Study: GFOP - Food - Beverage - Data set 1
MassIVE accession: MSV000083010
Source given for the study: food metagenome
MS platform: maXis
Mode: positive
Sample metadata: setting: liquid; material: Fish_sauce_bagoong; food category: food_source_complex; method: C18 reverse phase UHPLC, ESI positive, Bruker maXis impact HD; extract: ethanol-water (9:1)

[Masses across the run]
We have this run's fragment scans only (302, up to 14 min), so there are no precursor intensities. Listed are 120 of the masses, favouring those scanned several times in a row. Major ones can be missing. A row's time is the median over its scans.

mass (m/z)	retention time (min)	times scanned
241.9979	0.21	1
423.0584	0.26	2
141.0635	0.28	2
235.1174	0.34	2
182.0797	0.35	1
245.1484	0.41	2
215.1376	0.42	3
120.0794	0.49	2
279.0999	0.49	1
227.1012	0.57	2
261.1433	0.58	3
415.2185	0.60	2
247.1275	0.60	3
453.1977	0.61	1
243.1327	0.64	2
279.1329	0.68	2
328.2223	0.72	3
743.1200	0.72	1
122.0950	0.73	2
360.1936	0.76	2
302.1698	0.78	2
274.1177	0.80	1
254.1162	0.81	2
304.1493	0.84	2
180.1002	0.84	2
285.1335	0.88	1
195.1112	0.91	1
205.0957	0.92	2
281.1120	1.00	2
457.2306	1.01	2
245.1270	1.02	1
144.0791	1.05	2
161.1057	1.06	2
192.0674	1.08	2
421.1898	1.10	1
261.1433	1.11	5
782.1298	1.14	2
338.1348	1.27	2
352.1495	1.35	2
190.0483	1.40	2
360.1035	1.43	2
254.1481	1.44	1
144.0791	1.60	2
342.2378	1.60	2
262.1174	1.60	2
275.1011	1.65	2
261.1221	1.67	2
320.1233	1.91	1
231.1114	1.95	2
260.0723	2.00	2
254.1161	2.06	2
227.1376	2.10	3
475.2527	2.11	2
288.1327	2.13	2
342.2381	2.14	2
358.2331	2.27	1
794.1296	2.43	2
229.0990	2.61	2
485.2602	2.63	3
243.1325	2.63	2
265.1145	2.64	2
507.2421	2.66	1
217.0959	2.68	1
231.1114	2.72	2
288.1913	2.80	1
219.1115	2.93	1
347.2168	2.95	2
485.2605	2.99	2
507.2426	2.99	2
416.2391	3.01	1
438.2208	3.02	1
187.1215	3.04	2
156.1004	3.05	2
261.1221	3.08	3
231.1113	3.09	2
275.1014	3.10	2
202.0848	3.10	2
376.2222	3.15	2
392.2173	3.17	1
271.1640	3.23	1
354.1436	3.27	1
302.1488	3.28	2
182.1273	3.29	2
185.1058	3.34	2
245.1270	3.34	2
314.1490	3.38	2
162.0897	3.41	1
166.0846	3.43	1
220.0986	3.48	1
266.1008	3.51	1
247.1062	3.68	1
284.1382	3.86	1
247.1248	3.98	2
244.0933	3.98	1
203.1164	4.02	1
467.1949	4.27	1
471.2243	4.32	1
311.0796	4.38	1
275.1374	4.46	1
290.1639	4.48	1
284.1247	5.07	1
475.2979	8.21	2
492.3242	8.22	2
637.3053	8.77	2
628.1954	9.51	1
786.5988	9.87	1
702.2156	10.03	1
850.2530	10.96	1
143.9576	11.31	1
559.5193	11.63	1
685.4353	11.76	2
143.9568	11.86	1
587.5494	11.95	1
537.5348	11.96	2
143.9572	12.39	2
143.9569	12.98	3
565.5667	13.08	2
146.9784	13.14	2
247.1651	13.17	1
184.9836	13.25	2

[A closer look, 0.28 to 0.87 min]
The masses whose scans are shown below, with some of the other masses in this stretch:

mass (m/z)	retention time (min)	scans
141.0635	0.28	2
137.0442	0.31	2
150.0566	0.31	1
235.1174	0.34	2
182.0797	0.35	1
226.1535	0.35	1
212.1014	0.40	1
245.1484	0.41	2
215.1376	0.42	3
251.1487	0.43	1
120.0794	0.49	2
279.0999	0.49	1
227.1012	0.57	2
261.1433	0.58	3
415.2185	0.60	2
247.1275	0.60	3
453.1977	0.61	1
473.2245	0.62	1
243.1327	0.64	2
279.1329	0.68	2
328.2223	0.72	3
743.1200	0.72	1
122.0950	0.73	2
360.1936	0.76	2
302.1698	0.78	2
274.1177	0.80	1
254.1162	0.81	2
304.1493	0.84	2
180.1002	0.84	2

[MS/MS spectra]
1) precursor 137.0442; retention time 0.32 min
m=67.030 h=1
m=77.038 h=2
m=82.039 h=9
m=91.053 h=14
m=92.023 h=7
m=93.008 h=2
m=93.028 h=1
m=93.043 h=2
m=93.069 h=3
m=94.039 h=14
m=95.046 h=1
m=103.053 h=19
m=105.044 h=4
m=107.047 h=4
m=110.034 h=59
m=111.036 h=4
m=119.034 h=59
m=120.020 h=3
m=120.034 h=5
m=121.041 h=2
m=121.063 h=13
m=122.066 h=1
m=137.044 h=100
[M+H]+ of C5H4N4O, probably Hypoxanthine, Oc1ncnc2nc[nH]c12. Estimated probability 0.82.
Ranked candidates for C5H4N4O [M+H]+:
- 0.82 Hypoxanthine, Oc1ncnc2nc[nH]c12
- 0.05 Allopurinol, Oc1ncnc2n[nH]cc12
- 0.13 other
Peak formulas, by exact mass:
- m/z 82.039 C3H4N3+ (C2HNO lost)
- m/z 92.023 C4H2N3+ (CH3NO lost)
- m/z 94.039 C4H4N3+ (HNCO lost)
- m/z 110.034 C4H4N3O+ (HCN lost)
- m/z 119.034 C5H3N4+ (H2O lost)
- m/z 137.044 C5H5N4O+ (precursor)

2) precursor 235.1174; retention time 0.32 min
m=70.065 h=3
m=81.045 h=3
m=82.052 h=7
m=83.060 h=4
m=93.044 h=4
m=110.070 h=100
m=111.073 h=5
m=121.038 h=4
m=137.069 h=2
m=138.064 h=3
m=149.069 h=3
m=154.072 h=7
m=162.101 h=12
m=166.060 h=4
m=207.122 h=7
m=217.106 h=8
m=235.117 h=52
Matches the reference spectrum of Cyclo(his-pro). Formula C11H14N4O2, ion [M+H]+, structure O=C1NC(Cc2cnc[nH]2)C(=O)N2CCCC12. Regioisomers cannot be ruled out by MS2. Compound class: Organic acids and derivatives > Carboxylic acids and derivatives.
Peak formulas, by exact mass:
- m/z 70.065 C4H8N+
- m/z 81.045 C4H5N2+
- m/z 83.060 C4H7N2+
- m/z 93.044 C5H5N2+
- m/z 110.070 C5H8N3+
- m/z 121.038 C6H5N2O+
- m/z 137.069 C7H9N2O+ (C4H6N2O lost)
- m/z 138.064 C6H8N3O+ (C5H7NO lost)
- m/z 149.069 C8H9N2O+ (C3H6N2O lost)
- m/z 162.101 C9H12N3+ (C2H3NO2 lost)
- m/z 166.060 C7H8N3O2+ (C4H7N lost)
- m/z 207.122 C10H15N4O+ (CO lost)
- m/z 217.106 C11H13N4O+ (H2O lost)
- m/z 235.117 C11H15N4O2+ (precursor)

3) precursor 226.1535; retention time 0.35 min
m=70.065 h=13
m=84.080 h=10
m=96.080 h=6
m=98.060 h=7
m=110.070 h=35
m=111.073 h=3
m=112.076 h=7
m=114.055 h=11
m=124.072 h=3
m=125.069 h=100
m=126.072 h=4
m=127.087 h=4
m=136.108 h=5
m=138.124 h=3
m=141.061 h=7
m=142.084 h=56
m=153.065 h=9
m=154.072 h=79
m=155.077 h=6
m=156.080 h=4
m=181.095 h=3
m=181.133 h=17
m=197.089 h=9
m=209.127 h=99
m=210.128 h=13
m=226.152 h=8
Tentative composition C11H20N3O2+. This spectrum alone may not be enough to confirm it. Estimated probability 0.66.
Peak formulas, by exact mass:
- m/z 70.065 C4H8N+
- m/z 84.080 C5H10N+
- m/z 96.080 C6H10N+
- m/z 98.060 C5H8NO+
- m/z 110.070 C5H8N3+
- m/z 114.055 C5H8NO2+
- m/z 125.069 C6H9N2O+
- m/z 136.108 C4H14N3O2+ (C7H6 lost)
- m/z 142.084 C7H12NO2+ (C4H8N2 lost)
- m/z 153.065 C7H9N2O2+ (C4H11N lost)
- m/z 181.133 C10H17N2O+ (CH3NO lost)
- m/z 209.127 C11H17N2O2+ (NH3 lost)
- m/z 226.152 C11H20N3O2+ (precursor)

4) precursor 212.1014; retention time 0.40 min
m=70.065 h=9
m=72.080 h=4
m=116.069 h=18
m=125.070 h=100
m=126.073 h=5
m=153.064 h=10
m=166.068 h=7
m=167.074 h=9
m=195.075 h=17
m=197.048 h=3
Ion C9H14N3O3+, likely [M+H]+ of C9H13N3O3; structure open. Estimated probability 0.92. Class: Carboxylic acids and derivatives.
Peak formulas, by exact mass:
- m/z 70.065 C4H8N+
- m/z 116.069 C5H10NO2+ (C4H4N2O lost)
- m/z 125.070 C6H9N2O+ (C3H5NO2 lost)
- m/z 153.064 C7H9N2O2+ (C2H5NO lost)
- m/z 195.075 C9H11N2O3+ (NH3 lost)

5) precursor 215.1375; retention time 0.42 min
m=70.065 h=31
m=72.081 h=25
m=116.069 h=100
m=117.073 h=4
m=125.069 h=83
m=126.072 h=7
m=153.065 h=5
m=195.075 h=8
Ion C10H19N2O3+, likely [M+H]+ of C10H18N2O3; structure open. Estimated probability 1.00. Class: Carboxylic acids and derivatives.
Peak formulas, by exact mass:
- m/z 70.065 C4H8N+
- m/z 72.081 C4H10N+
- m/z 116.069 C5H10NO2+ (C5H9NO lost)
- m/z 125.069 C6H9N2O+ (C4H10O2 lost)
- m/z 153.065 C7H9N2O2+

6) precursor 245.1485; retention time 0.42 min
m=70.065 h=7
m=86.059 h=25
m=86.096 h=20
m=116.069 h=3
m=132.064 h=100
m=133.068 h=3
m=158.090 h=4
[M+H]+ of C11H20N2O4; a weak lead is CC(C)CC(N)C(=O)N1CC(O)CC1C(=O)O or something close to it. Estimated probability 0.69. Class: Carboxylic acids and derivatives.
Peak formulas, by exact mass:
- m/z 70.065 C4H8N+
- m/z 86.059 C4H8NO+
- m/z 86.096 C5H12N+
- m/z 132.064 C5H10NO3+

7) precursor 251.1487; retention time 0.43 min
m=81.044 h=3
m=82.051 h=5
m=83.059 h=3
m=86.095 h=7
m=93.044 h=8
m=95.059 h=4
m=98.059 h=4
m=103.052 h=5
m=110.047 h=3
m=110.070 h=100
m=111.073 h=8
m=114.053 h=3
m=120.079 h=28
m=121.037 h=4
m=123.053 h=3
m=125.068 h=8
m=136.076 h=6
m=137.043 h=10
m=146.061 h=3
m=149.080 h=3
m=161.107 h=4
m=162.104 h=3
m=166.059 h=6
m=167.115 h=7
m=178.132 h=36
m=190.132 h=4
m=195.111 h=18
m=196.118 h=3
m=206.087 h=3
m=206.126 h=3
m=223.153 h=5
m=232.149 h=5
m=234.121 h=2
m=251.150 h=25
Tentative composition C12H19N4O2+. Estimated probability 0.88. Class: Carboxylic acids and derivatives.
Peak formulas, by exact mass:
- m/z 86.095 C5H12N+
- m/z 93.044 C5H5N2+
- m/z 95.059 C5H7N2+
- m/z 103.052 C8H7+
- m/z 110.070 C5H8N3+
- m/z 120.079 C8H10N+
- m/z 121.037 C6H5N2O+
- m/z 125.068 C6H9N2O+
- m/z 136.076 C8H10NO+
- m/z 137.043 C5H5N4O+
- m/z 161.107 C10H13N2+ (C2H6N2O2 lost)
- m/z 166.059 C7H8N3O2+ (C5H11N lost)
- m/z 167.115 C9H15N2O+ (C3H4N2O lost)
- m/z 178.132 C10H16N3+ (C2H3NO2 lost)
- m/z 195.111 C10H15N2O2+ (C2H4N2 lost)
- m/z 223.153 C11H19N4O+ (CO lost)
- m/z 251.150 C12H19N4O2+ (precursor)

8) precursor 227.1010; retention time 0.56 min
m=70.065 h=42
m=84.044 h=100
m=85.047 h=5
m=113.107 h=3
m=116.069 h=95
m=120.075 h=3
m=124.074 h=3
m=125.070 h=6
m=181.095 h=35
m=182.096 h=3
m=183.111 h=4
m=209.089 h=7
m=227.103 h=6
Level 2: PyroGlu-Pro | C10H14N2O4 | [M+H]+ | O=C1CCC(C(=O)N2CCCC2C(=O)O)N1. Compound class: Organic acids and derivatives / Carboxylic acids and derivatives.
Peak formulas, by exact mass:
- m/z 70.065 C4H8N+ pyrrolinium (proline/pyrrolidine immonium)
- m/z 84.044 C4H6NO+ (piece *C1CCC(=O)N1)
- m/z 116.069 C5H10NO2+
- m/z 125.070 C6H9N2O+
- m/z 181.095 C9H13N2O2+ (CH2O2 lost)
- m/z 209.089 C10H13N2O3+ (H2O lost)
- m/z 227.103 C10H15N2O4+ (precursor)

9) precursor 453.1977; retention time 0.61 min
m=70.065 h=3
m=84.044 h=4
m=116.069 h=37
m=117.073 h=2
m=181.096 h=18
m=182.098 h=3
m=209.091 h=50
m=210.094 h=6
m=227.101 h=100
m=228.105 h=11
Comes out with scan 8, and together they fit one molecule, C10H14N2O4, as [M+H]+ there and [2M+H]+ here. So this ion is probably C20H29N4O8+.
Peak formulas, by exact mass:
- m/z 84.044 C4H6NO+
- m/z 116.069 C5H10NO2+
- m/z 181.096 C9H13N2O2+
- m/z 209.091 C10H13N2O3+
- m/z 227.101 C10H15N2O4+

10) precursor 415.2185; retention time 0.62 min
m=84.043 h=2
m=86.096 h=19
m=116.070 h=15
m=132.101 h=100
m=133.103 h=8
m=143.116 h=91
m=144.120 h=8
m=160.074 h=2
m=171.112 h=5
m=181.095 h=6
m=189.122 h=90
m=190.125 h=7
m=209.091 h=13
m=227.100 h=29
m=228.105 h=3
Ion C18H31N4O7+, likely [M+H]+ of C18H30N4O7; structure open. Estimated probability 0.97. Class: Polypeptides.
Peak formulas, by exact mass:
- m/z 86.096 C5H12N+
- m/z 116.070 C5H10NO2+
- m/z 132.101 C6H14NO2+
- m/z 143.116 C7H15N2O+
- m/z 171.112 C8H15N2O2+
- m/z 181.095 C9H13N2O2+
- m/z 189.122 C8H17N2O3+
- m/z 209.091 C10H13N2O3+
- m/z 227.100 C10H15N2O4+

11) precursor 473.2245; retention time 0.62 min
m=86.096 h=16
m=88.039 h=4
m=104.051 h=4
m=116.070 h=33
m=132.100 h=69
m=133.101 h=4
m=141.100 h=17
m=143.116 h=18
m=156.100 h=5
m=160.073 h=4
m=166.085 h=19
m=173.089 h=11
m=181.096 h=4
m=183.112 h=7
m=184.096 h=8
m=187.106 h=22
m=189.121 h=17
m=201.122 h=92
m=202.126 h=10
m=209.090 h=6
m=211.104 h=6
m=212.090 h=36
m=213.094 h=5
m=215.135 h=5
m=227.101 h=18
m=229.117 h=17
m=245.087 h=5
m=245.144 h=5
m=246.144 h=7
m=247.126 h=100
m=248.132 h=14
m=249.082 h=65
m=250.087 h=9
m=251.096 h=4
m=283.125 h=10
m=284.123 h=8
Tentative composition C20H33N4O9+. Another ion of the same compound would help confirm this. Estimated probability 0.65.
Peak formulas, by exact mass:
- m/z 86.096 C5H12N+
- m/z 88.039 C3H6NO2+
- m/z 116.070 C5H10NO2+
- m/z 132.100 C6H14NO2+
- m/z 141.100 C7H13N2O+
- m/z 143.116 C7H15N2O+
- m/z 156.100 C8H14NO2+
- m/z 166.085 C9H12NO2+
- m/z 173.089 C7H13N2O3+
- m/z 183.112 C9H15N2O2+
- m/z 184.096 C9H14NO3+
- m/z 187.106 C8H15N2O3+
- m/z 189.121 C8H17N2O3+
- m/z 201.122 C9H17N2O3+
- m/z 209.090 C10H13N2O3+
- m/z 211.104 C10H15N2O3+
- m/z 212.090 C10H14NO4+
- m/z 215.135 C10H19N2O3+
- m/z 227.101 C10H15N2O4+
- m/z 229.117 C10H17N2O4+
- m/z 245.144 C11H21N2O4+
- m/z 247.126 C10H19N2O5+

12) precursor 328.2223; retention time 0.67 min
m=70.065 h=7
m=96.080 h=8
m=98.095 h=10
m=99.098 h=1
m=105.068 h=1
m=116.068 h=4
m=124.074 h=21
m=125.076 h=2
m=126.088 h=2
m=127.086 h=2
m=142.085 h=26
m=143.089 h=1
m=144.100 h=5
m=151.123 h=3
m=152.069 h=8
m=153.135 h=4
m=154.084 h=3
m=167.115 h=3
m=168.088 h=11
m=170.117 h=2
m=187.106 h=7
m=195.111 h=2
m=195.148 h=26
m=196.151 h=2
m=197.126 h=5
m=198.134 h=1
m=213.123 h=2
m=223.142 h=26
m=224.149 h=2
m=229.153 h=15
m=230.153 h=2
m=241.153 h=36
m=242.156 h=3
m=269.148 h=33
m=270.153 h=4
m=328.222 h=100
Tentative composition C16H30N3O4+. Estimated probability 0.54.
Peak formulas, by exact mass:
- m/z 70.065 C4H8N+
- m/z 96.080 C6H10N+
- m/z 98.095 C6H12N+
- m/z 105.068 C8H9+
- m/z 116.068 C5H10NO2+
- m/z 124.074 C7H10NO+
- m/z 126.088 C7H12NO+
- m/z 127.086 C6H11N2O+
- m/z 142.085 C7H12NO2+
- m/z 144.100 C7H14NO2+
- m/z 151.123 C9H15N2+
- m/z 152.069 C8H10NO2+
- m/z 154.084 C8H12NO2+
- m/z 167.115 C9H15N2O+
- m/z 170.117 C9H16NO2+
- m/z 187.106 C8H15N2O3+
- m/z 195.111 C10H15N2O2+
- m/z 195.148 C11H19N2O+
- m/z 197.126 C10H17N2O2+
- m/z 213.123 C10H17N2O3+
- m/z 223.142 C12H19N2O2+
- m/z 229.153 C11H21N2O3+ (C5H9NO lost)
- m/z 230.153 C15H20NO+
- m/z 241.153 C12H21N2O3+ (C4H9NO lost)
- m/z 269.148 C13H21N2O4+ (C3H9N lost)
- m/z 328.222 C16H30N3O4+ (precursor)

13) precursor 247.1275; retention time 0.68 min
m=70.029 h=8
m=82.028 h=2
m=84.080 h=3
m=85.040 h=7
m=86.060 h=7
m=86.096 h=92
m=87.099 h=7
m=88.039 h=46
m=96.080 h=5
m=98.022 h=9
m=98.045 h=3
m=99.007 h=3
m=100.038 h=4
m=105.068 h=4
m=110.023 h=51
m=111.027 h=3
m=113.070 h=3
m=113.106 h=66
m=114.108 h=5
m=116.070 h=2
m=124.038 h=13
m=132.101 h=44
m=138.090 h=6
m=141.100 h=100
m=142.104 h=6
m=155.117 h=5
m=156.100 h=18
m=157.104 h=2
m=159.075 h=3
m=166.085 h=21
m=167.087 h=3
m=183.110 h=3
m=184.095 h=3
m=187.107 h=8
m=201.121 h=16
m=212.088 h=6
[M+H]+ of C10H18N2O5. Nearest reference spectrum aspartylleucine, CC(C)CC(NC(=O)C(N)CC(=O)O)C(=O)O; the fit is partial, so an isomer is as likely. (Carboxylic acids and derivatives).
Peak formulas, by exact mass:
- m/z 70.029 C3H4NO+
- m/z 84.080 C5H10N+
- m/z 85.040 C3H5N2O+
- m/z 86.096 C5H12N+
- m/z 88.039 C3H6NO2+
- m/z 98.022 C4H4NO2+
- m/z 110.023 C5H4NO2+
- m/z 113.106 C6H13N2+
- m/z 116.070 C5H10NO2+
- m/z 124.038 C6H6NO2+
- m/z 132.101 C6H14NO2+
- m/z 141.100 C7H13N2O+
- m/z 155.117 C8H15N2O+ (C2H4O4 lost)
- m/z 156.100 C8H14NO2+ (C2H5NO3 lost)
- m/z 166.085 C9H12NO2+
- m/z 183.110 C9H15N2O2+ (CH2O2 + H2O lost)
- m/z 184.095 C9H14NO3+ (CH5NO2 lost)
- m/z 187.107 C8H15N2O3+ (C2H4O2 lost)
- m/z 201.121 C9H17N2O3+ (CH2O2 lost)
- m/z 212.088 C10H14NO4+ (H2O + NH3 lost)

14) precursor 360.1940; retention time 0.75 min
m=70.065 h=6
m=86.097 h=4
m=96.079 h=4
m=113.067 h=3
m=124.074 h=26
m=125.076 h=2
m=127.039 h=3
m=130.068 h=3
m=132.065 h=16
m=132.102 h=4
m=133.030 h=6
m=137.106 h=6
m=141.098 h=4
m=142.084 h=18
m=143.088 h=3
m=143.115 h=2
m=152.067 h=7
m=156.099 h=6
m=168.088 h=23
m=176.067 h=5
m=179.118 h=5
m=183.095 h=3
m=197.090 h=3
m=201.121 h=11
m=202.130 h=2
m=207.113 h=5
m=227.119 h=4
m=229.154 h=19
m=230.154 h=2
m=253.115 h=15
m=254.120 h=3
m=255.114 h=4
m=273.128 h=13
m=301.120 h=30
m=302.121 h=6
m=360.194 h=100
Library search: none. No formula scored well. Neutral losses: C3H9N to 301.120. Low-mass fragments fit 137.106 C8H13N2+, 70.065 C4H8N+.

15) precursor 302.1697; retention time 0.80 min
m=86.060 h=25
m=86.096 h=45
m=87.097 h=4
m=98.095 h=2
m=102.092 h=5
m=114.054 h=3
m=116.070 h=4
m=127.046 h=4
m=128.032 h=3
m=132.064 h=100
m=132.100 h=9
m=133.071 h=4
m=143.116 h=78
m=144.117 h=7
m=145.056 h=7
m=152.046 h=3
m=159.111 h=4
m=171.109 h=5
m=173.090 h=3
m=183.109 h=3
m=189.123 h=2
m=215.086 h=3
Ion C13H24N3O5+, likely [M+H]+ of C13H23N3O5; structure open. Estimated probability 0.98. Class: Carboxylic acids and derivatives.
Ranked candidates for C13H23N3O5 [M+H]+:
- 0.27 CC(C)CC(NC(=O)CN)C(=O)N1CC(O)CC1C(=O)O
- 0.06 CCC(C)C(NC(=O)CN)C(=O)N1CC(O)CC1C(=O)O (in silico)
- 0.67 other
Peak formulas, by exact mass:
- m/z 86.060 C4H8NO+
- m/z 86.096 C5H12N+
- m/z 116.070 C5H10NO2+
- m/z 132.064 C5H10NO3+
- m/z 132.100 C6H14NO2+
- m/z 143.116 C7H15N2O+
- m/z 159.111 C7H15N2O2+

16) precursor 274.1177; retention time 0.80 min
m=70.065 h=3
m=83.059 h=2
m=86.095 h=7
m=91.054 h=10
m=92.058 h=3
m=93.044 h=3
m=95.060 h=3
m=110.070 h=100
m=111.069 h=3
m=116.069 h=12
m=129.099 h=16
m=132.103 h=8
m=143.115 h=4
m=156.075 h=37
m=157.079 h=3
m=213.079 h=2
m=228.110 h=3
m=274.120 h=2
Ion C14H16N3O3+, likely [M+H]+ of C14H15N3O3; structure open. Estimated probability 0.96. Class: Carboxylic acids and derivatives.
Ranked candidates for C14H15N3O3 [M+H]+:
- 0.49 O=C(Cc1ccccc1)NC(Cc1cnc[nH]1)C(=O)O
- 0.51 other
Peak formulas, by exact mass:
- m/z 91.054 C7H7+
- m/z 110.070 C5H8N3+
- m/z 116.069 C5H10NO2+
- m/z 156.075 C6H10N3O2+

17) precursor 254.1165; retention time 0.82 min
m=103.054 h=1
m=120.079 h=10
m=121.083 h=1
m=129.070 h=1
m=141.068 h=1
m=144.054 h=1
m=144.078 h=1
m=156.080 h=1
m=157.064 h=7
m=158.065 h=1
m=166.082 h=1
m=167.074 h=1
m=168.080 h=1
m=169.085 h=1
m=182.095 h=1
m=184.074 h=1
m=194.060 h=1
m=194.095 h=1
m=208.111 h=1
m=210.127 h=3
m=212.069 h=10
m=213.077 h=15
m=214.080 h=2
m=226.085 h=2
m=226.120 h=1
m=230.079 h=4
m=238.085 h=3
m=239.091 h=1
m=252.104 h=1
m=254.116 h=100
Ion formula C16H16NO2+; adduct and structure open. Estimated probability 1.00.
Peak formulas, by exact mass:
- m/z 103.054 C8H7+
- m/z 120.079 C8H10N+
- m/z 129.070 C10H9+
- m/z 141.068 C11H9+
- m/z 144.078 C10H10N+
- m/z 156.080 C11H10N+ (C5H6O2 lost)
- m/z 157.064 C11H9O+ (C5H7NO lost)
- m/z 168.080 C12H10N+ (C4H6O2 lost)
- m/z 182.095 C13H12N+ (C3H4O2 lost)
- m/z 194.095 C14H12N+ (C2H4O2 lost)
- m/z 208.111 C15H14N+ (CH2O2 lost)
- m/z 210.127 C15H16N+ (CO2 lost)
- m/z 212.069 C13H10NO2+ (C3H6 lost)
- m/z 226.085 C14H12NO2+ (C2H4 lost)
- m/z 226.120 C15H16NO+ (CO lost)
- m/z 238.085 C15H12NO2+ (CH4 lost)
- m/z 254.116 C16H16NO2+ (precursor)

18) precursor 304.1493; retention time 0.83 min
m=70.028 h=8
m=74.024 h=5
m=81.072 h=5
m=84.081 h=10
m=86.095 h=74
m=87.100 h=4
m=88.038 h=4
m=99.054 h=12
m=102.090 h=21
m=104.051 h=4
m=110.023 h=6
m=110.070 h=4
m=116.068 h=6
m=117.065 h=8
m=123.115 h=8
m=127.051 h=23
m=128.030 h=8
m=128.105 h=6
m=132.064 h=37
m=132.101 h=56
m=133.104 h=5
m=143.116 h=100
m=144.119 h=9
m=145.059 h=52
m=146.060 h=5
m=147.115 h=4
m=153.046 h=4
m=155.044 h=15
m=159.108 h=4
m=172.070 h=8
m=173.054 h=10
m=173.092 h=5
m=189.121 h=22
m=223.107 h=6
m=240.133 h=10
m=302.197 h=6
Tentative composition C12H22N3O6+. Estimated probability 0.59.
Ranked candidates for C12H21N3O6 [M+H]+:
- 0.21 Asp-Gly-Leu, CC(C)CC(NC(=O)CNC(=O)C(N)CC(=O)O)C(=O)O
- 0.08 Asp-Gly-Ile, CCC(C)C(NC(=O)CNC(=O)C(N)CC(=O)O)C(=O)O
- 0.71 other
Peak formulas, by exact mass:
- m/z 70.028 C3H4NO+
- m/z 74.024 C2H4NO2+
- m/z 84.081 C5H10N+
- m/z 86.095 C5H12N+
- m/z 88.038 C3H6NO2+
- m/z 99.054 C4H7N2O+
- m/z 102.090 C5H12NO+
- m/z 110.023 C5H4NO2+
- m/z 116.068 C5H10NO2+
- m/z 117.065 C4H9N2O2+
- m/z 123.115 C9H15+
- m/z 127.051 C10H7+
- m/z 128.105 C7H14NO+
- m/z 132.064 C5H10NO3+
- m/z 132.101 C6H14NO2+
- m/z 143.116 C7H15N2O+
- m/z 145.059 C5H9N2O3+
- m/z 147.115 C11H15+
- m/z 155.044 C6H7N2O3+
- m/z 172.070 C6H10N3O3+
- m/z 173.054 C6H9N2O4+
- m/z 189.121 C8H17N2O3+
- m/z 223.107 C11H15N2O3+
- m/z 240.133 C11H18N3O3+ (CH2O2 + H2O lost)

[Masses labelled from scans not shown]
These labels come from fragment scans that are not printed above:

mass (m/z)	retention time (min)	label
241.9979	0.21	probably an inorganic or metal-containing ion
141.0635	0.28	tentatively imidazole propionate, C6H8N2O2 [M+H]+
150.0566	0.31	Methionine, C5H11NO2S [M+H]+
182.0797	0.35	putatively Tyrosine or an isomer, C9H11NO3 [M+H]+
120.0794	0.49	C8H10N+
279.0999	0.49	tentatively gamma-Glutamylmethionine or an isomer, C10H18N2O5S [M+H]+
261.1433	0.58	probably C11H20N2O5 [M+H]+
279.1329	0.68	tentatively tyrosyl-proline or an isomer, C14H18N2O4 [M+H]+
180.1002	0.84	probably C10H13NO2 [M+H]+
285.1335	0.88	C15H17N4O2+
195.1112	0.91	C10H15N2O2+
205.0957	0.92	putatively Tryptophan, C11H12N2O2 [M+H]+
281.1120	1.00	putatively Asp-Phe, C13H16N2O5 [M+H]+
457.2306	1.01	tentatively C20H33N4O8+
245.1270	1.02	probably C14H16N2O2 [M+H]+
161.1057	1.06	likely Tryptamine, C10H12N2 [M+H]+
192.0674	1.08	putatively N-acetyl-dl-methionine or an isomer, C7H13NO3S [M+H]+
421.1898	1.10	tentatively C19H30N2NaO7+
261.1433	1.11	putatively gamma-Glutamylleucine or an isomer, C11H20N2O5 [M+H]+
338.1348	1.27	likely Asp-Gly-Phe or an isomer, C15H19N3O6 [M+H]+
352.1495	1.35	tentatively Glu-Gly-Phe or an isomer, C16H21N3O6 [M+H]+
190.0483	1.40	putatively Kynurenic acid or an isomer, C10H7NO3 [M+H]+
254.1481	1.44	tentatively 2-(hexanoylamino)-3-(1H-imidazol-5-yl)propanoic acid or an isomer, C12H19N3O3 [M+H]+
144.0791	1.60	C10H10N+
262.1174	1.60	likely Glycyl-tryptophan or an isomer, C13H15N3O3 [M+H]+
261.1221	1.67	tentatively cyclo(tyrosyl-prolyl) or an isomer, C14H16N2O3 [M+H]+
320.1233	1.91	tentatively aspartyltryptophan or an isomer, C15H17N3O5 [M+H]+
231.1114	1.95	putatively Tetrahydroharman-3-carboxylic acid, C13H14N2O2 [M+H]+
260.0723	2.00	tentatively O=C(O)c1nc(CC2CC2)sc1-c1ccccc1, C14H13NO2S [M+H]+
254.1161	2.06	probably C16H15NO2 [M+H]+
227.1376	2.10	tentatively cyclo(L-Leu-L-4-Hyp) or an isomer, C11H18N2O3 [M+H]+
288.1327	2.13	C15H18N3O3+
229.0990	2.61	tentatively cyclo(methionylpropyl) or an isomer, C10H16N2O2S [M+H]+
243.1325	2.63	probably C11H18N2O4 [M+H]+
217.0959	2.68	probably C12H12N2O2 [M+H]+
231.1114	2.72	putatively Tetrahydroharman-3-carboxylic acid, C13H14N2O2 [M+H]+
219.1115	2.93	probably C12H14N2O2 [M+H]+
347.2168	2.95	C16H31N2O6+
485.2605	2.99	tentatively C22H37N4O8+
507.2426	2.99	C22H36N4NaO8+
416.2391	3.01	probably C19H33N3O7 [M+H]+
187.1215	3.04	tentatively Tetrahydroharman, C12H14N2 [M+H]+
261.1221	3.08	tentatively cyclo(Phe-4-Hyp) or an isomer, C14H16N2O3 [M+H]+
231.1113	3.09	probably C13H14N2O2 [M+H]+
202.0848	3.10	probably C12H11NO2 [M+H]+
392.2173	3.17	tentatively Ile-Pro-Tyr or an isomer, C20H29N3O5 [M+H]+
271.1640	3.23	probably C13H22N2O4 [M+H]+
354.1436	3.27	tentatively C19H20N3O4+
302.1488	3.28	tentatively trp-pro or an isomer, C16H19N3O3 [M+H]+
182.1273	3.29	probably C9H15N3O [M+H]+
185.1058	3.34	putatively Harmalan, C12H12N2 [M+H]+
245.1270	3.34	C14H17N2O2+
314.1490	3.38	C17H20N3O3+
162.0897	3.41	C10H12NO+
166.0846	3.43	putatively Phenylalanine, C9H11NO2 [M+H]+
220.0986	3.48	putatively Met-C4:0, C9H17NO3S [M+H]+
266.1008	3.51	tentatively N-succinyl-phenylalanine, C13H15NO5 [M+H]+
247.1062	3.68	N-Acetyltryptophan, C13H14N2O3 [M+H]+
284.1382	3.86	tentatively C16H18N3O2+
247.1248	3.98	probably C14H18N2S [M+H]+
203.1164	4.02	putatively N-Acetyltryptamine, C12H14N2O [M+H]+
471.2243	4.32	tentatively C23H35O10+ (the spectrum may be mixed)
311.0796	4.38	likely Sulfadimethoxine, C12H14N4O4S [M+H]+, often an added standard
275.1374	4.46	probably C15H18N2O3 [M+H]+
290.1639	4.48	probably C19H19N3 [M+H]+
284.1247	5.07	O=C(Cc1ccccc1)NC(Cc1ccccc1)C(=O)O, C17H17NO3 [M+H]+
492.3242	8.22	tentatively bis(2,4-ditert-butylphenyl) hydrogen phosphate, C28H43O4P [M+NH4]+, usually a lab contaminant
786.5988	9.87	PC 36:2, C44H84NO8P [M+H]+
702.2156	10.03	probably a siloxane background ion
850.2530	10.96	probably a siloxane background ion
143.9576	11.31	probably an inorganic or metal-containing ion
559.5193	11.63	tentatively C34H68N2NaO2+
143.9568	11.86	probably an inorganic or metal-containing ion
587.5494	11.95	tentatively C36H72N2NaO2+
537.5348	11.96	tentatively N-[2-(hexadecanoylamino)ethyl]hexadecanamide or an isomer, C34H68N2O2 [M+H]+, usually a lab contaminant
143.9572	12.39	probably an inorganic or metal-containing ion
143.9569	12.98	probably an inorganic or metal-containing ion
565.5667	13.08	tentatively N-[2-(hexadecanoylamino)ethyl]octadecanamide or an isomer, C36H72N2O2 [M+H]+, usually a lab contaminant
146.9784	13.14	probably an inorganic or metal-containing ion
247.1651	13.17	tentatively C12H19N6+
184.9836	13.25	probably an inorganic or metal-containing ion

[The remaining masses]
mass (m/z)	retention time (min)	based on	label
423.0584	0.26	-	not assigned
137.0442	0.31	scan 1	likely Hypoxanthine, C5H4N4O [M+H]+
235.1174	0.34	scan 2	putatively Cyclo(his-pro), C11H14N4O2 [M+H]+
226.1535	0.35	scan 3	tentatively C11H20N3O2+
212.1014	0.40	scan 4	probably C9H13N3O3 [M+H]+
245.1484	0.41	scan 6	tentatively CC(C)CC(N)C(=O)N1CC(O)CC1C(=O)O or an isomer, C11H20N2O4 [M+H]+
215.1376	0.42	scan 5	probably C10H18N2O3 [M+H]+
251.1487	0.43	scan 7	tentatively C12H19N4O2+
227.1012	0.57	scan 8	putatively PyroGlu-Pro, C10H14N2O4 [M+H]+
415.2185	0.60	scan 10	probably C18H30N4O7 [M+H]+
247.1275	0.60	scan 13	tentatively aspartylleucine or an isomer, C10H18N2O5 [M+H]+
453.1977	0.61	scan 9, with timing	probably [2M+H]+ of the molecule that gives 227.1012 (putatively PyroGlu-Pro)
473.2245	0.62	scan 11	tentatively C20H33N4O9+
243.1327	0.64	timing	probably [M+H-H2O]+ of the molecule that gives 261.1433 (C11H20N2O5)
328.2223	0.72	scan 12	tentatively C16H30N3O4+
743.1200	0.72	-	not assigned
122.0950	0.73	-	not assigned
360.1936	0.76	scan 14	not assigned
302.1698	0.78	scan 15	probably C13H23N3O5 [M+H]+
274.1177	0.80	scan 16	probably C14H15N3O3 [M+H]+
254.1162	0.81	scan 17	C16H16NO2+
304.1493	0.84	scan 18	tentatively C12H22N3O6+
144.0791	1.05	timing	probably [M+H-NH3]+ of the molecule that gives 161.1057 (likely Tryptamine)
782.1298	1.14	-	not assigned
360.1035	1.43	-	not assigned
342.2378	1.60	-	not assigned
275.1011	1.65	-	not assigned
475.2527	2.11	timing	probably [2M+Na]+ of the molecule that gives 227.1376 (tentatively cyclo(L-Leu-L-4-Hyp) or an isomer)
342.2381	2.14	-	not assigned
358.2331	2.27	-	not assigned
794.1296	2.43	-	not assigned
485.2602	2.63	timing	probably [2M+H]+ of the molecule that gives 243.1325 (C11H18N2O4)
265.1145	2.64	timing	probably [M+Na]+ of the molecule that gives 243.1325 (C11H18N2O4)
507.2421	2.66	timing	probably [2M+Na]+ of the molecule that gives 243.1325 (C11H18N2O4)
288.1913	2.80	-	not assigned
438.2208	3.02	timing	probably [M+Na]+ of the molecule that gives 416.2391 (C19H33N3O7)
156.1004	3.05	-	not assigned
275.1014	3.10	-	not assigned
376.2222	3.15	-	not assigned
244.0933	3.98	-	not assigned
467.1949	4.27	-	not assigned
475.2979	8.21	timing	probably [M+H]+ of the molecule that gives 492.3242 (C28H43O4P), usually a lab contaminant
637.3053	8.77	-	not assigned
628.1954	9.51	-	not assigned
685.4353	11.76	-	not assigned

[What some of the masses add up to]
- At 0.57 min, 2 masses probably come from one molecule, putatively PyroGlu-Pro (C10H14N2O4): 227.1012 [M+H]+ and 453.1977 [2M+H]+.
- At 0.58 min, 2 masses probably come from one molecule, C11H20N2O5: 261.1433 [M+H]+ and 243.1327 [M+H-H2O]+.
- At 1.06 min, 2 masses probably come from one molecule, likely Tryptamine (C10H12N2): 161.1057 [M+H]+ and 144.0791 [M+H-NH3]+.
- At 2.10 min, 2 masses probably come from one molecule, tentatively cyclo(L-Leu-L-4-Hyp) or an isomer (C11H18N2O3): 227.1376 [M+H]+ and 475.2527 [2M+Na]+.
- At 2.63 min, 4 masses probably come from one molecule, C11H18N2O4: 243.1325 [M+H]+, 265.1145 [M+Na]+, 485.2602 [2M+H]+ and 507.2421 [2M+Na]+.
- At 3.01 min, 2 masses probably come from one molecule, C19H33N3O7: 416.2391 [M+H]+ and 438.2208 [M+Na]+.
- At 8.22 min, 2 masses probably come from one molecule, tentatively bis(2,4-ditert-butylphenyl) hydrogen phosphate (C28H43O4P), usually a lab contaminant: 492.3242 [M+NH4]+ and 475.2979 [M+H]+.